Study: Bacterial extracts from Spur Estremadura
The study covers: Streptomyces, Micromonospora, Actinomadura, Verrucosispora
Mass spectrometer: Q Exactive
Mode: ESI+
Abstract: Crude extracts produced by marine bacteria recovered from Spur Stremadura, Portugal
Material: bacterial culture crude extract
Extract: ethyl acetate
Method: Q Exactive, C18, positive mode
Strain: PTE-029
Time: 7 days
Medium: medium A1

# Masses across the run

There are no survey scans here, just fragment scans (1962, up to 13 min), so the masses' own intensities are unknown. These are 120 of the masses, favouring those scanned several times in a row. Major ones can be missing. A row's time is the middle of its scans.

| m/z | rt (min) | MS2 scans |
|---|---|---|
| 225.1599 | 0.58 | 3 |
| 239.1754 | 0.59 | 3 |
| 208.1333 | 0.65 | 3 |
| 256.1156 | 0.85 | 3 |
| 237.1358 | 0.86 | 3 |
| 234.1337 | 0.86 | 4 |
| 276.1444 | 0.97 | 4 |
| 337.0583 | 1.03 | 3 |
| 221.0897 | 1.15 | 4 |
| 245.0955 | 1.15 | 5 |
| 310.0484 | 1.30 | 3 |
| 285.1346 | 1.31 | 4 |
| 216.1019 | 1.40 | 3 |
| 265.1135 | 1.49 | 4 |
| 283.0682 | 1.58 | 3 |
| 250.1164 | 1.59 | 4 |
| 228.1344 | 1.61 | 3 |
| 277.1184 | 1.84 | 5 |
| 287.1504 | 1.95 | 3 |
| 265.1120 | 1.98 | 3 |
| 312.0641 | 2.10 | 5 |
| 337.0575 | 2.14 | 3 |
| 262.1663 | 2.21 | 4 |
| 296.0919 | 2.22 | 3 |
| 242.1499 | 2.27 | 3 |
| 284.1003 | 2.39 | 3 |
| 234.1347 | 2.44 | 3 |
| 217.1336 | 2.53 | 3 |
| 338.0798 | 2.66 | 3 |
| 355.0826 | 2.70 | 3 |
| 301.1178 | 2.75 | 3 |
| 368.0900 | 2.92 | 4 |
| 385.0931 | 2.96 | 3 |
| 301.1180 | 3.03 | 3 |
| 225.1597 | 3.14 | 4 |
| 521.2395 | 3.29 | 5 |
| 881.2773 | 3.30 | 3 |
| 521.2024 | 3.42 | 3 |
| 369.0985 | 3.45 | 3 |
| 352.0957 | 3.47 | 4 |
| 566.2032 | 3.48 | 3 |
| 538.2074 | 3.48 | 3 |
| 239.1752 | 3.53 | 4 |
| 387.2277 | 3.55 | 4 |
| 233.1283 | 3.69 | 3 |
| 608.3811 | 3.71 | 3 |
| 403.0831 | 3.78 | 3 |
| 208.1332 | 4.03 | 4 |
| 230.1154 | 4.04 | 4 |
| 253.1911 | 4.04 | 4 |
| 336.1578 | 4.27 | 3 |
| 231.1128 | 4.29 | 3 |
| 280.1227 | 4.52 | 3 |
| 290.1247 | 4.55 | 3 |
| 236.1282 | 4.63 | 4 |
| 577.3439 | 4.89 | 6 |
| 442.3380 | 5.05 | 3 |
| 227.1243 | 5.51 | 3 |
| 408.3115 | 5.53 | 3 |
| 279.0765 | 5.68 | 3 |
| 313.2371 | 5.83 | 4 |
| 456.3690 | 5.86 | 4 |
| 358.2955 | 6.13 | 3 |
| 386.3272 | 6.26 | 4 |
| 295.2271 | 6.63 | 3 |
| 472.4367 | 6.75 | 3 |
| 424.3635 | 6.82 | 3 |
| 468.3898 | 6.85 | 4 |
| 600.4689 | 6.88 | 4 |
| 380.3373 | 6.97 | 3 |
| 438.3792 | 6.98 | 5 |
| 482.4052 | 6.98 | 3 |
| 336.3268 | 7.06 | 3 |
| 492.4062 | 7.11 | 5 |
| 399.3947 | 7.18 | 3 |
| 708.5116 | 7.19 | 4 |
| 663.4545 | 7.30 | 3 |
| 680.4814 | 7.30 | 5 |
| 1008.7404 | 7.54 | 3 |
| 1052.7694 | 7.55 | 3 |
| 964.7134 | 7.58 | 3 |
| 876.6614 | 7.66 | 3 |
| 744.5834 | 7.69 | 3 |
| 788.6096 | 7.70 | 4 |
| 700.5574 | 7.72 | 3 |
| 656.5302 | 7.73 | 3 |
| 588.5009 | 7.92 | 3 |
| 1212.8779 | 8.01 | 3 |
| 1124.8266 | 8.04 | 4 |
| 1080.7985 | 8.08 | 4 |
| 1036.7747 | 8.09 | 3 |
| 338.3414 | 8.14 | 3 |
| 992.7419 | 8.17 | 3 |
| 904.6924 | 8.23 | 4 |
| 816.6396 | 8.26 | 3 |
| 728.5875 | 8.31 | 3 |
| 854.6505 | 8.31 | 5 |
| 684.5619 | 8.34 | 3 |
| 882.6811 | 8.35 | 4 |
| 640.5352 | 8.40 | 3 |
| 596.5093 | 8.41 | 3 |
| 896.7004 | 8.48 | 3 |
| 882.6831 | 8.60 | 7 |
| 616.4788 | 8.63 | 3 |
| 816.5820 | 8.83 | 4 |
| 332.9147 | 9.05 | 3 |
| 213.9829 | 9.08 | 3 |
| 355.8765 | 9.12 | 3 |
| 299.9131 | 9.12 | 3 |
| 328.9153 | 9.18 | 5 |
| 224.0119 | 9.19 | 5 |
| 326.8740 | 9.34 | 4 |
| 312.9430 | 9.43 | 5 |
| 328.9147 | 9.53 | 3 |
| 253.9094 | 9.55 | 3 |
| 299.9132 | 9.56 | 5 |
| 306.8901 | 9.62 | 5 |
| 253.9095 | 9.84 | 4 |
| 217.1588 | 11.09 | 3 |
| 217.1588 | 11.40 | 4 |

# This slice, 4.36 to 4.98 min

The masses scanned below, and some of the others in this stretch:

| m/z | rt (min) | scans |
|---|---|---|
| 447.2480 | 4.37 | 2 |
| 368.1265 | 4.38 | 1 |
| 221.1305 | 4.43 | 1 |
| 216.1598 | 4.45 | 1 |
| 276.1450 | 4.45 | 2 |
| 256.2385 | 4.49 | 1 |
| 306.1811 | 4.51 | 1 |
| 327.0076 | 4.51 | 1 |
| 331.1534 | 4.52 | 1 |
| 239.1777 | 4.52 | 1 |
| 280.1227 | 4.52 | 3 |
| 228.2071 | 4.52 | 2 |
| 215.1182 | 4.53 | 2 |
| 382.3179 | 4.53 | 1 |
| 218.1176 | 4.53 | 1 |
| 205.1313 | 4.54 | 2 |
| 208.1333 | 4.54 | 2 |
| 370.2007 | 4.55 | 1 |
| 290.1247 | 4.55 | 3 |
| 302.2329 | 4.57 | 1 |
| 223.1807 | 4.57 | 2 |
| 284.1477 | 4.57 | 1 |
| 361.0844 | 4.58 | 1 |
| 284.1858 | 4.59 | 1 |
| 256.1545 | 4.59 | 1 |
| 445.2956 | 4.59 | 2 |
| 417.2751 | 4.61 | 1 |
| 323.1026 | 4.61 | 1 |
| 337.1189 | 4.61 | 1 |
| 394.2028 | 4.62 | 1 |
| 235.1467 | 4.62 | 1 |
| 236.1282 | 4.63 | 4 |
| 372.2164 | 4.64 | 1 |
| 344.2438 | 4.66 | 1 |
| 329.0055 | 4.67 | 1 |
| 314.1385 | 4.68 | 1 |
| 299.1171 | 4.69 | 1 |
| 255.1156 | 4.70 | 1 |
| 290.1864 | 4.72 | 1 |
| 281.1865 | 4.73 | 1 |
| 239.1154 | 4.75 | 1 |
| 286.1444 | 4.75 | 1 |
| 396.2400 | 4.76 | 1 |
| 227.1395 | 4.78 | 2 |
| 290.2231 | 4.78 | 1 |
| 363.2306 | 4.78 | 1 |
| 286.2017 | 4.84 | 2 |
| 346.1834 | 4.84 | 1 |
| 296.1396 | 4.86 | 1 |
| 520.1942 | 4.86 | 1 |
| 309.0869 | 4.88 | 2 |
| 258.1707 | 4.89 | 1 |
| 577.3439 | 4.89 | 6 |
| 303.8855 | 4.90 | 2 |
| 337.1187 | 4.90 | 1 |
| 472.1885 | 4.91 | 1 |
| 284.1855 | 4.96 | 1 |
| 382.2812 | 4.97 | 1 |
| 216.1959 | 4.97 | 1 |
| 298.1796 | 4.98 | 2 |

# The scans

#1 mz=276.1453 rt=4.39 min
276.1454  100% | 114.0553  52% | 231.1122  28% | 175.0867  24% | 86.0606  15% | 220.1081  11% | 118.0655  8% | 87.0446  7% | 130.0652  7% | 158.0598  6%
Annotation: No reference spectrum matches. No formula scored well. Fragments with one fitting formula: 130.0652 C9H8N+, 114.0553 C5H8NO2+, 87.0446 C4H7O2+, 86.0606 C4H8NO+.

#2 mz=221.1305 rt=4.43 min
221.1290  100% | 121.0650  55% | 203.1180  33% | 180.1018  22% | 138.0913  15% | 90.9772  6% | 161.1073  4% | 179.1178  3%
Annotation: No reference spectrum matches. No formula scored well. Fragments with one fitting formula: 121.0650 C8H9O+.

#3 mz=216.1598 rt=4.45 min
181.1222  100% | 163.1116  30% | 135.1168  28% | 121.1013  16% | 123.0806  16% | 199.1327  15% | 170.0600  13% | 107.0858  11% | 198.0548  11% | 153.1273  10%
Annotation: C11H22NO3+; most likely C11H18O3 as [M+NH4]+. No structure assigned.
Assigned peaks:
- 107.0858 C8H11+
- 121.1013 C9H13+
- 123.0806 C8H11O+
- 135.1168 C10H15+
- 153.1273 C10H17O+ (CH5NO2 lost)
- 163.1116 C11H15O+ (2 H2O + NH3 lost)
- 181.1222 C11H17O2+ (H2O + NH3 lost)
- 199.1327 C11H19O3+ (NH3 lost)
Ranked candidates for C11H18O3 [M+NH4]+:
- 5-(6-oxoheptyl)oxolan-2-one, CC(=O)CCCCCC1CCC(=O)O1, p=0.30
- undecane-2,5,10-trione, CC(=O)CCCCC(=O)CCC(C)=O, p=0.12
- CC(=O)CCCCC1OC(=O)CC1C (in silico), p=0.04
- other, p=0.54

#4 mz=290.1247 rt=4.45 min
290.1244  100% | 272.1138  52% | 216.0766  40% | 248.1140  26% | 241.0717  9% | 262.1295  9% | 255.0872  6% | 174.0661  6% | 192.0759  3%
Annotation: Composition C13H16N5O3+; not identified further.
Assigned peaks:
- 174.0661 C9H8N3O+ (C4H8N2O2 lost)
- 192.0759 C9H10N3O2+ (C4H6N2O lost)
- 216.0766 C11H10N3O2+ (C2H6N2O lost)
- 241.0717 C12H9N4O2+
- 248.1140 C11H14N5O2+ (C2H2O lost)
- 255.0872 C13H11N4O2+ (H2O + NH3 lost)
- 262.1295 C12H16N5O2+ (CO lost)
- 272.1138 C13H14N5O2+ (H2O lost)
- 290.1244 C13H16N5O3+ precursor

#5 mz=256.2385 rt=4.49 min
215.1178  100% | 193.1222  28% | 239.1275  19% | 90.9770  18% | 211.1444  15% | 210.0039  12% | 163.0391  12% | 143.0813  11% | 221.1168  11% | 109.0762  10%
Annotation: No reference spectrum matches. No formula scored well.

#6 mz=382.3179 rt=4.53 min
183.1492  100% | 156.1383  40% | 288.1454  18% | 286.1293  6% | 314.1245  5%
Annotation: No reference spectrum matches. No formula scored well.

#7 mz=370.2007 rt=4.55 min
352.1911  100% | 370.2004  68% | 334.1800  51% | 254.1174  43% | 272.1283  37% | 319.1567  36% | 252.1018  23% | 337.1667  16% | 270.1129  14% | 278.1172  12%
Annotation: Composition C22H28NO4+; not identified further.
Assigned peaks:
- 252.1018 C16H14NO2+ (C6H14O2 lost)
- 254.1174 C16H16NO2+ (C6H12O2 lost)
- 270.1129 C16H16NO3+ (C6H12O lost)
- 272.1283 C16H18NO3+ (C6H10O lost)
- 319.1567 C21H21NO2+•
- 334.1800 C22H24NO2+ (2 H2O lost)
- 337.1667 C21H23NO3+•
- 352.1911 C22H26NO3+ (H2O lost)
- 370.2004 C22H28NO4+ precursor

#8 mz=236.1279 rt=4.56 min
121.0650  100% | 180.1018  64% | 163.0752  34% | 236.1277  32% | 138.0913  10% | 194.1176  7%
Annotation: C13H18NO3+; most likely C13H17NO3 as [M+H]+. No structure assigned. Class: Phenol esters.
Assigned peaks:
- 121.0650 C8H9O+ (C5H9NO2 lost)
- 138.0913 C8H12NO+ (C5H6O2 lost)
- 163.0752 C10H11O2+ (C3H7NO lost)
- 180.1018 C10H14NO2+ (C3H4O lost)
- 194.1176 C11H16NO2+ (C2H2O lost)
- 236.1277 C13H18NO3+ precursor
Ranked candidates for C13H17NO3 [M+H]+:
- CCC(=O)NCCc1ccc(OC(C)=O)cc1 (in silico), p=0.12
- other, p=0.88

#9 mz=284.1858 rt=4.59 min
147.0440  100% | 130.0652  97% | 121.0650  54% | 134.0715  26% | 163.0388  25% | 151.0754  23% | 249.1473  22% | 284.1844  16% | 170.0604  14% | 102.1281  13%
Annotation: Composition C15H26NO4+; not identified further.
Assigned peaks:
- 121.0650 C8H9O+ (C7H17NO3 lost)
- 147.0440 C9H7O2+
- 151.0754 C9H11O2+ (C6H15NO2 lost)
- 249.1473 C15H21O3+ (H2O + NH3 lost)
- 284.1844 C15H26NO4+ precursor

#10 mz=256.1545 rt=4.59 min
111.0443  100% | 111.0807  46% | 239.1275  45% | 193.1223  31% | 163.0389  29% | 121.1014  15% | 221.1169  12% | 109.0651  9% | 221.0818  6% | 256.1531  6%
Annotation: C13H22NO4+; most likely C13H18O4 as [M+NH4]+. No structure assigned.
Assigned peaks:
- 109.0651 C7H9O+ (C6H13NO3 lost)
- 111.0443 C6H7O2+ (C7H15NO2 lost)
- 111.0807 C7H11O+ (C6H11NO3 lost)
- 121.1014 C9H13+ (C4H9NO4 lost)
- 193.1223 C12H17O2+ (CH5NO2 lost)
- 221.1169 C13H17O3+ (H2O + NH3 lost)
- 239.1275 C13H19O4+ (NH3 lost)
- 256.1531 C13H22NO4+ precursor

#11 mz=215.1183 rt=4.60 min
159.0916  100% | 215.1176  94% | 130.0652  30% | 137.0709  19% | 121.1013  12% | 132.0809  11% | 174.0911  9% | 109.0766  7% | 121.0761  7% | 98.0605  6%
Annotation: C13H15N2O+; most likely C13H14N2O as [M+H]+. No structure assigned.
Assigned peaks:
- 98.0605 C5H8NO+ (C8H7N lost)
- 109.0766 C6H9N2+ (C7H6O lost)
- 121.0761 C7H9N2+ (C6H6O lost)
- 121.1013 C9H13+ (C4H2N2O lost)
- 130.0652 C9H8N+ (C4H7NO lost)
- 132.0809 C9H10N+ (C4H5NO lost)
- 137.0709 C7H9N2O+ (C6H6 lost)
- 159.0916 C10H11N2+ (C3H4O lost)
- 174.0911 C11H12NO+ (C2H3N lost)
- 215.1176 C13H15N2O+ precursor

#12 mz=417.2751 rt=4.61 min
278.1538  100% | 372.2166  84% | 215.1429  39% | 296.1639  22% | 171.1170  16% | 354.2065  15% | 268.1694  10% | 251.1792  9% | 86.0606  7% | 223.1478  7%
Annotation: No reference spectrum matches. No formula scored well. Precursor loses C2H7N to 372.2166. Fragments with one fitting formula: 171.1170 C13H15+, 86.0606 C4H8NO+.

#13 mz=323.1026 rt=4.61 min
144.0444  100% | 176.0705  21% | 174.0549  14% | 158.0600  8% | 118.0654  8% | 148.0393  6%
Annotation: Composition C18H15N2O4+; not identified further.
Assigned peaks:
- 118.0654 C8H8N+
- 144.0444 C9H6NO+ (C9H9NO3 lost)
- 148.0393 C8H6NO2+ (C10H9NO2 lost)
- 158.0600 C10H8NO+ (C8H7NO3 lost)
- 174.0549 C10H8NO2+ (C8H7NO2 lost)
- 176.0705 C10H10NO2+ (C8H5NO2 lost)

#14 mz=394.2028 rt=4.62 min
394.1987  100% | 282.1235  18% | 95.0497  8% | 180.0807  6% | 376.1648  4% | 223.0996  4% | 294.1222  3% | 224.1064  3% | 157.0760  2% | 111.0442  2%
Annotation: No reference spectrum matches. No formula scored well. Fragments with one fitting formula: 157.0760 C10H9N2+, 111.0442 C6H7O2+, 95.0497 C6H7O+.

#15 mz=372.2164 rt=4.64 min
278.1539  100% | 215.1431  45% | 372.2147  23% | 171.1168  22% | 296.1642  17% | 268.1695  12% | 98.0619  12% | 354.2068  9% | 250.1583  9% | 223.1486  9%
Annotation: Best ion formula, uncertain: C22H30NO4+.
Assigned peaks:
- 171.1168 C13H15+
- 215.1431 C15H19O+ (C7H11NO3 lost)
- 223.1486 C17H19+ (C5H11NO4 lost)
- 250.1583 C18H20N+ (C4H10O4 lost)
- 268.1695 C18H22NO+ (C4H8O3 lost)
- 278.1539 C19H20NO+
- 296.1642 C19H22NO2+ (C3H8O2 lost)
- 354.2068 C22H28NO3+ (H2O lost)
- 372.2147 C22H30NO4+ precursor

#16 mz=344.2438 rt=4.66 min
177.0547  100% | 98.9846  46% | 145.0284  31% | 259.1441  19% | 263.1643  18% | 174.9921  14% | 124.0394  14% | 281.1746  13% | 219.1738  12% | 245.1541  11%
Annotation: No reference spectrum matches. No formula scored well. Fragments with one fitting formula: 124.0394 C6H6NO2+.

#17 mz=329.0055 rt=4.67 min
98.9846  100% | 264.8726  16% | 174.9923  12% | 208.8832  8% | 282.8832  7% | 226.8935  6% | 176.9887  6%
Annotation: Reads as inorganic or metal-containing ion.

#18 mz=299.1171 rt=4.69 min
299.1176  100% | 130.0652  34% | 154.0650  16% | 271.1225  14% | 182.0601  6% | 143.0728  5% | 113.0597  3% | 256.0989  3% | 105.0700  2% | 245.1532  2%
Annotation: Best ion formula, uncertain: C20H15N2O+.
Assigned peaks:
- 105.0700 C8H9+ (C12H6N2O lost)
- 130.0652 C9H8N+ (C11H7NO lost)
- 143.0728 C10H9N+•
- 154.0650 C11H8N+ (C9H7NO lost)
- 182.0601 C12H8NO+ (C8H7N lost)
- 271.1225 C19H15N2+ (CO lost)
- 299.1176 C20H15N2O+ precursor

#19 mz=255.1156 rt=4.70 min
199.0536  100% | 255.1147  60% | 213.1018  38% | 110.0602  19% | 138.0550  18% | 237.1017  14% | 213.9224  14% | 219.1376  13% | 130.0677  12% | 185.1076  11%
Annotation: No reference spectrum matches. No formula scored well. Precursor loses C4H8 to 199.0536. Fragments with one fitting formula: 110.0602 C6H8NO+.

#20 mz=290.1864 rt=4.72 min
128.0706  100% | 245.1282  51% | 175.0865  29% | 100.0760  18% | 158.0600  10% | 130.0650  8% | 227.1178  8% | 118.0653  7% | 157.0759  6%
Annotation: Best ion formula, uncertain: C16H24N3O2+.
Assigned peaks:
- 100.0760 C5H10NO+ (C11H14N2O lost)
- 118.0653 C8H8N+ (C8H16N2O2 lost)
- 128.0706 C6H10NO2+ (C10H14N2 lost)
- 130.0650 C9H8N+ (C7H16N2O2 lost)
- 157.0759 C10H9N2+ (C6H15NO2 lost)
- 158.0600 C10H8NO+ (C6H16N2O lost)
- 175.0865 C10H11N2O+ (C6H13NO lost)
- 227.1178 C14H15N2O+
- 245.1282 C14H17N2O2+ (C2H7N lost)

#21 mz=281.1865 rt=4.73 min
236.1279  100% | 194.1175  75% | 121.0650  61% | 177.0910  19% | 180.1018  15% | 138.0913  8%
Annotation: Best ion formula, uncertain: C15H25N2O3+.
Assigned peaks:
- 121.0650 C8H9O+ (C7H16N2O2 lost)
- 138.0913 C8H12NO+ (C7H13NO2 lost)
- 177.0910 C11H13O2+ (C4H12N2O lost)
- 180.1018 C10H14NO2+ (C5H11NO lost)
- 194.1175 C11H16NO2+ (C4H9NO lost)
- 236.1279 C13H18NO3+ (C2H7N lost)

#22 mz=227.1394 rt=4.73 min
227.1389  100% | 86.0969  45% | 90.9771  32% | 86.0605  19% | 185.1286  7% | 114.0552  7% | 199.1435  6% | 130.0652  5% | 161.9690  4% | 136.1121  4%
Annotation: Tentatively cyclo(L-Leu-L-4-Hyp), CC(C)CC1NC(=O)C2CC(O)CN2C1=O or a related isomer (C11H18N2O3, [M+H]+).
Assigned peaks:
- 86.0605 C4H8NO+ (C7H11NO2 lost)
- 86.0969 C5H12N+ (C6H7NO3 lost)
- 114.0552 C5H8NO2+ (C6H11NO lost)
- 130.0652 C9H8N+
- 136.1121 C9H14N+ (C2H5NO3 lost)
- 185.1286 C9H17N2O2+ (C2H2O lost)
- 199.1435 C10H19N2O2+ (CO lost)
- 227.1389 C11H19N2O3+ precursor
Ranked candidates for C11H18N2O3 [M+H]+:
- cyclo(L-Leu-L-4-Hyp), CC(C)CC1NC(=O)C2CC(O)CN2C1=O, p=0.09
- CCC(C)C1NC(=O)C2CC(O)CN2C1=O, p=0.03
- other, p=0.88

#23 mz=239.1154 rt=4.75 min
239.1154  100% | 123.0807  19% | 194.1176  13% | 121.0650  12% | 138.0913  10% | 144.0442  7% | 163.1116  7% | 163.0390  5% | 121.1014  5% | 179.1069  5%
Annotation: Tentatively cirazoline, c1ccc(C2CC2)c(OCC2=NCCN2)c1 (C13H16N2O, [M+Na]+).
Assigned peaks:
- 121.0650 C8H9O+ (C5H7N2Na lost)
- 121.1014 C9H13+ (C4H3N2NaO lost)
- 123.0807 C8H11O+ (C5H5N2Na lost)
- 138.0913 C8H12NO+ (C5H4NNa lost)
- 144.0442 C9H6NO+ (C4H10NNa lost)
- 163.1116 C11H15O+ (C2HN2Na lost)
- 239.1154 C13H16N2NaO+ precursor
Ranked candidates for C13H16N2O [M+Na]+:
- cirazoline, c1ccc(C2CC2)c(OCC2=NCCN2)c1, p=0.58
- other, p=0.42

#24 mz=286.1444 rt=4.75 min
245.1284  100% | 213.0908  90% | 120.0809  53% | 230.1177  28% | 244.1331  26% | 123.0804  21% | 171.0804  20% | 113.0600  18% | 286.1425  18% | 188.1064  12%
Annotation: Composition C17H20NO3+; not identified further.
Assigned peaks:
- 113.0600 C6H9O2+ (C11H11NO lost)
- 120.0809 C8H10N+ (C9H10O3 lost)
- 123.0804 C8H11O+ (C9H9NO2 lost)
- 171.0804 C12H11O+ (C5H9NO2 lost)
- 188.1064 C12H14NO+ (C5H6O2 lost)
- 213.0908 C14H13O2+ (C3H7NO lost)
- 230.1177 C14H16NO2+ (C3H4O lost)
- 244.1331 C15H18NO2+ (C2H2O lost)
- 286.1425 C17H20NO3+ precursor

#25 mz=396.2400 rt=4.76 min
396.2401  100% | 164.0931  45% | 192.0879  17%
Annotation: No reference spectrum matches. No formula scored well.

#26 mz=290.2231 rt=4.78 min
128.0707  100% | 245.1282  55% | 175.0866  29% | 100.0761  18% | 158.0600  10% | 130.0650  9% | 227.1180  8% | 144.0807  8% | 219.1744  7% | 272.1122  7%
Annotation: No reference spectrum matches. No formula scored well. Fragments with one fitting formula: 144.0807 C10H10N+, 130.0650 C9H8N+, 100.0761 C5H10NO+.

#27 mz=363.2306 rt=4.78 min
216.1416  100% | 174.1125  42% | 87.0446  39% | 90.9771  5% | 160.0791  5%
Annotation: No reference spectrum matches. Tentative formulas, best first: C17H35N2O4S+ 0.08. Fragments with one fitting formula: 87.0446 C4H7O2+.

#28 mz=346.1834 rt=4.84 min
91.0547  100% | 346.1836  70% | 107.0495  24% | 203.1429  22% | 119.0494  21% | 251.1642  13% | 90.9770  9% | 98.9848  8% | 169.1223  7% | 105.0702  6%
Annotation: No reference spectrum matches. Tentative formulas, best first: C20H28NO2S+ 0.11. Fragments with one fitting formula: 107.0495 C7H7O+, 105.0702 C8H9+, 91.0547 C7H7+. Often a marker: 91.0547 (benzyl or tropylium); isomers are possible.

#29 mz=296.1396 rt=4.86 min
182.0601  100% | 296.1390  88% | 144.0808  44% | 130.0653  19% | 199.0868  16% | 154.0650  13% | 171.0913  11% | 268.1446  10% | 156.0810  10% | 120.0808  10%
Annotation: C17H18N3O2+; most likely C17H17N3O2 as [M+H]+. No structure assigned.
Assigned peaks:
- 120.0808 C8H10N+ (C9H8N2O2 lost)
- 130.0653 C9H8N+ (C8H10N2O2 lost)
- 144.0808 C10H10N+ (C7H8N2O2 lost)
- 154.0650 C11H8N+ (C6H10N2O2 lost)
- 156.0810 C11H10N+ (C6H8N2O2 lost)
- 171.0913 C11H11N2+ (C6H7NO2 lost)
- 182.0601 C12H8NO+ (C5H10N2O lost)
- 199.0868 C12H11N2O+ (C5H7NO lost)
- 268.1446 C16H18N3O+ (CO lost)
- 296.1390 C17H18N3O2+ precursor
Ranked candidates for C17H17N3O2 [M+H]+:
- O=C1C2Cc3c([nH]c4ccccc34)CN2C(=O)C2CCCN12, p=0.48
- Cc1[nH]c2ccccc2c1C=C1NC(=O)C2CCCN2C1=O, p=0.05
- O=C1C2Cc3c([nH]c4ccccc34)CN2C(=O)CN1C1CC1, p=0.04
- other, p=0.43

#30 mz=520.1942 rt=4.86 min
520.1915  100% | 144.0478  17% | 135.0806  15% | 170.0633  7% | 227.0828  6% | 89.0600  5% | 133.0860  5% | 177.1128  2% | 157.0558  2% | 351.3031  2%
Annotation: Best ion formula, uncertain: C27H31NNaO8+. This ion alone may not settle the call.
Assigned peaks:
- 135.0806 C9H11O+
- 520.1915 C27H31NNaO8+ precursor

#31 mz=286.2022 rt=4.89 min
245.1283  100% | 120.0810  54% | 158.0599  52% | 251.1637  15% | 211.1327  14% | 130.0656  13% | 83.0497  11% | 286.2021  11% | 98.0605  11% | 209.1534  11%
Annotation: Best ion formula, uncertain: C15H28NO4+. This scan alone may not settle the call.

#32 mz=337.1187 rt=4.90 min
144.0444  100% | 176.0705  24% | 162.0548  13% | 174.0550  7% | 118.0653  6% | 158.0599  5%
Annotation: C19H17N2O4+; most likely C19H16N2O4 as [M+H]+. No structure assigned.
Assigned peaks:
- 118.0653 C8H8N+
- 144.0444 C9H6NO+ (C10H11NO3 lost)
- 158.0599 C10H8NO+ (C9H9NO3 lost)
- 162.0548 C9H8NO2+ (C10H9NO2 lost)
- 174.0550 C10H8NO2+ (C9H9NO2 lost)
- 176.0705 C10H10NO2+ (C9H7NO2 lost)

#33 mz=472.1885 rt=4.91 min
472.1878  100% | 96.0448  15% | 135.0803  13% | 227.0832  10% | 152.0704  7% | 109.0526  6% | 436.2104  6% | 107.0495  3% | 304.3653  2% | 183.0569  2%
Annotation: Best ion formula, uncertain: C26H31ClNO5+.
Assigned peaks:
- 96.0448 C5H6NO+
- 107.0495 C7H7O+
- 109.0526 C6H7NO+•
- 135.0803 C9H11O+
- 152.0704 C8H10NO2+
- 183.0569 C10H12ClO+
- 227.0832 C12H16ClO2+
- 436.2104 C26H30NO5+ (HCl lost)
- 472.1878 C26H31ClNO5+ precursor

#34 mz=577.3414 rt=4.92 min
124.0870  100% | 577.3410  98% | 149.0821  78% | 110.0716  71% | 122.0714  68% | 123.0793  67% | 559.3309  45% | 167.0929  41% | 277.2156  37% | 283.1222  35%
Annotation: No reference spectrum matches. Tentative formulas, best first: C30H49N4O5S+ 0.31. Precursor loses H2O to 559.3309.

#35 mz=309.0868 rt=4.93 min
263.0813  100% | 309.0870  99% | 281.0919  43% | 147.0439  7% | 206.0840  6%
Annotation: Likely Flazin, O=C(O)c1cc2c([nH]c3ccccc32)c(-c2ccc(CO)o2)n1 (C17H12N2O4, [M+H]+).
Assigned peaks:
- 147.0439 C9H7O2+ (C8H6N2O2 lost)
- 263.0813 C16H11N2O2+ (CH2O2 lost)
- 281.0919 C16H13N2O3+ (CO lost)
- 309.0870 C17H13N2O4+ precursor
Ranked candidates for C17H12N2O4 [M+H]+:
- Flazin, O=C(O)c1cc2c([nH]c3ccccc32)c(-c2ccc(CO)o2)n1, p=0.76
- other, p=0.24

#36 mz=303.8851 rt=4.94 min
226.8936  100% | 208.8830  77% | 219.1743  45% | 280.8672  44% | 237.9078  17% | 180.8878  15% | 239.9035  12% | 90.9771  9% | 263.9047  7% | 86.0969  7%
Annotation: Reads as inorganic or metal-containing ion.

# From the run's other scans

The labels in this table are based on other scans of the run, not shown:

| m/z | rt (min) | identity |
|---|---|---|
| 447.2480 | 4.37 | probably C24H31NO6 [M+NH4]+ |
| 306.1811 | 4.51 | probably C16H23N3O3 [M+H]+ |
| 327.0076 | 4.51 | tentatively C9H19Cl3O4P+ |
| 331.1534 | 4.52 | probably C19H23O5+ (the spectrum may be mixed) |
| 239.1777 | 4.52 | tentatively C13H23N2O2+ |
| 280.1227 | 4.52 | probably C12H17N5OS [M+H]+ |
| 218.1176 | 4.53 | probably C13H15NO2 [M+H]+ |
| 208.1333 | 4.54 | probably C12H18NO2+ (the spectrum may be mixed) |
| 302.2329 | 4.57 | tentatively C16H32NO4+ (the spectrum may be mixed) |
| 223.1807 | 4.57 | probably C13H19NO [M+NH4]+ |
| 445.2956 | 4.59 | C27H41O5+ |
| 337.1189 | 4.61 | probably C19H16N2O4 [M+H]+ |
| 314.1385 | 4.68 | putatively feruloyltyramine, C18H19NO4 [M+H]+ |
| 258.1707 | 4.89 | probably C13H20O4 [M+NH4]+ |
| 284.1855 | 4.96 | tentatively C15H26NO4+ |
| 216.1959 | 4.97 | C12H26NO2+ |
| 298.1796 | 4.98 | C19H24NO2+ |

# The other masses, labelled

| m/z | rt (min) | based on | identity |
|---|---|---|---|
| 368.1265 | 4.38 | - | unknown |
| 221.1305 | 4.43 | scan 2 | unknown |
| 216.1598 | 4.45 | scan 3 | probably C11H18O3 [M+NH4]+ |
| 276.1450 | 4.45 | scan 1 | unknown |
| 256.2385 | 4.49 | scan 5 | unknown |
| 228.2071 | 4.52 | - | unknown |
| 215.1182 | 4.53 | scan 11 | probably C13H14N2O [M+H]+ |
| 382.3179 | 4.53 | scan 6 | unknown |
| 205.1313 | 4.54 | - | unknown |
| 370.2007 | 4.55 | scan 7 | C22H28NO4+ |
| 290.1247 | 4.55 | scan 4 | C13H16N5O3+ |
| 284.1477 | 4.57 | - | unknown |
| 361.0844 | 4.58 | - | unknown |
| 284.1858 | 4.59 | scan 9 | C15H26NO4+ |
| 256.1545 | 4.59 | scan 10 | probably C13H18O4 [M+NH4]+ |
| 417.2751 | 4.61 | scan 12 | unknown |
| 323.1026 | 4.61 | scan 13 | C18H15N2O4+ |
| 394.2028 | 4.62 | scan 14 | unknown |
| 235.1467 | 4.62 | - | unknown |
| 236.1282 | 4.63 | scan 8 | probably C13H17NO3 [M+H]+ |
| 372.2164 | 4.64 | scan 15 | tentatively C22H30NO4+ |
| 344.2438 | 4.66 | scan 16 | unknown |
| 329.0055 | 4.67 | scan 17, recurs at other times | probably an inorganic or metal-containing ion (perhaps background, or a peak's tail) |
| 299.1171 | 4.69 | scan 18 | tentatively C20H15N2O+ |
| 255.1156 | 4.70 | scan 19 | unknown |
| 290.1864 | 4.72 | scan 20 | tentatively C16H24N3O2+ |
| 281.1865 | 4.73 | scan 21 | tentatively C15H25N2O3+ |
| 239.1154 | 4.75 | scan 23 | tentatively cirazoline, C13H16N2O [M+Na]+ |
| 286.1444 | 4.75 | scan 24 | C17H20NO3+ |
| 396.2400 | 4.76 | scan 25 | unknown |
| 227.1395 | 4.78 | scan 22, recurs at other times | tentatively cyclo(L-Leu-L-4-Hyp) or an isomer, C11H18N2O3 [M+H]+ (perhaps background, or a peak's tail) |
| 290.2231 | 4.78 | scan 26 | unknown |
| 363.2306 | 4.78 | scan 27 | unknown |
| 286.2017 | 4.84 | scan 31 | tentatively C15H28NO4+ |
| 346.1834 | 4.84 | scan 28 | unknown |
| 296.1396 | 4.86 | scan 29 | probably C17H17N3O2 [M+H]+ |
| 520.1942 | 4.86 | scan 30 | tentatively C27H31NNaO8+ |
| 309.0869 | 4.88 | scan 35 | likely Flazin, C17H12N2O4 [M+H]+ |
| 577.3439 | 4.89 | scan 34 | unknown |
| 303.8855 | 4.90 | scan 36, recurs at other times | probably an inorganic or metal-containing ion (perhaps background, or a peak's tail) |
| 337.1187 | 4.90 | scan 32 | probably C19H16N2O4 [M+H]+ |
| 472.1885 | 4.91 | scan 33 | tentatively C26H31ClNO5+ |
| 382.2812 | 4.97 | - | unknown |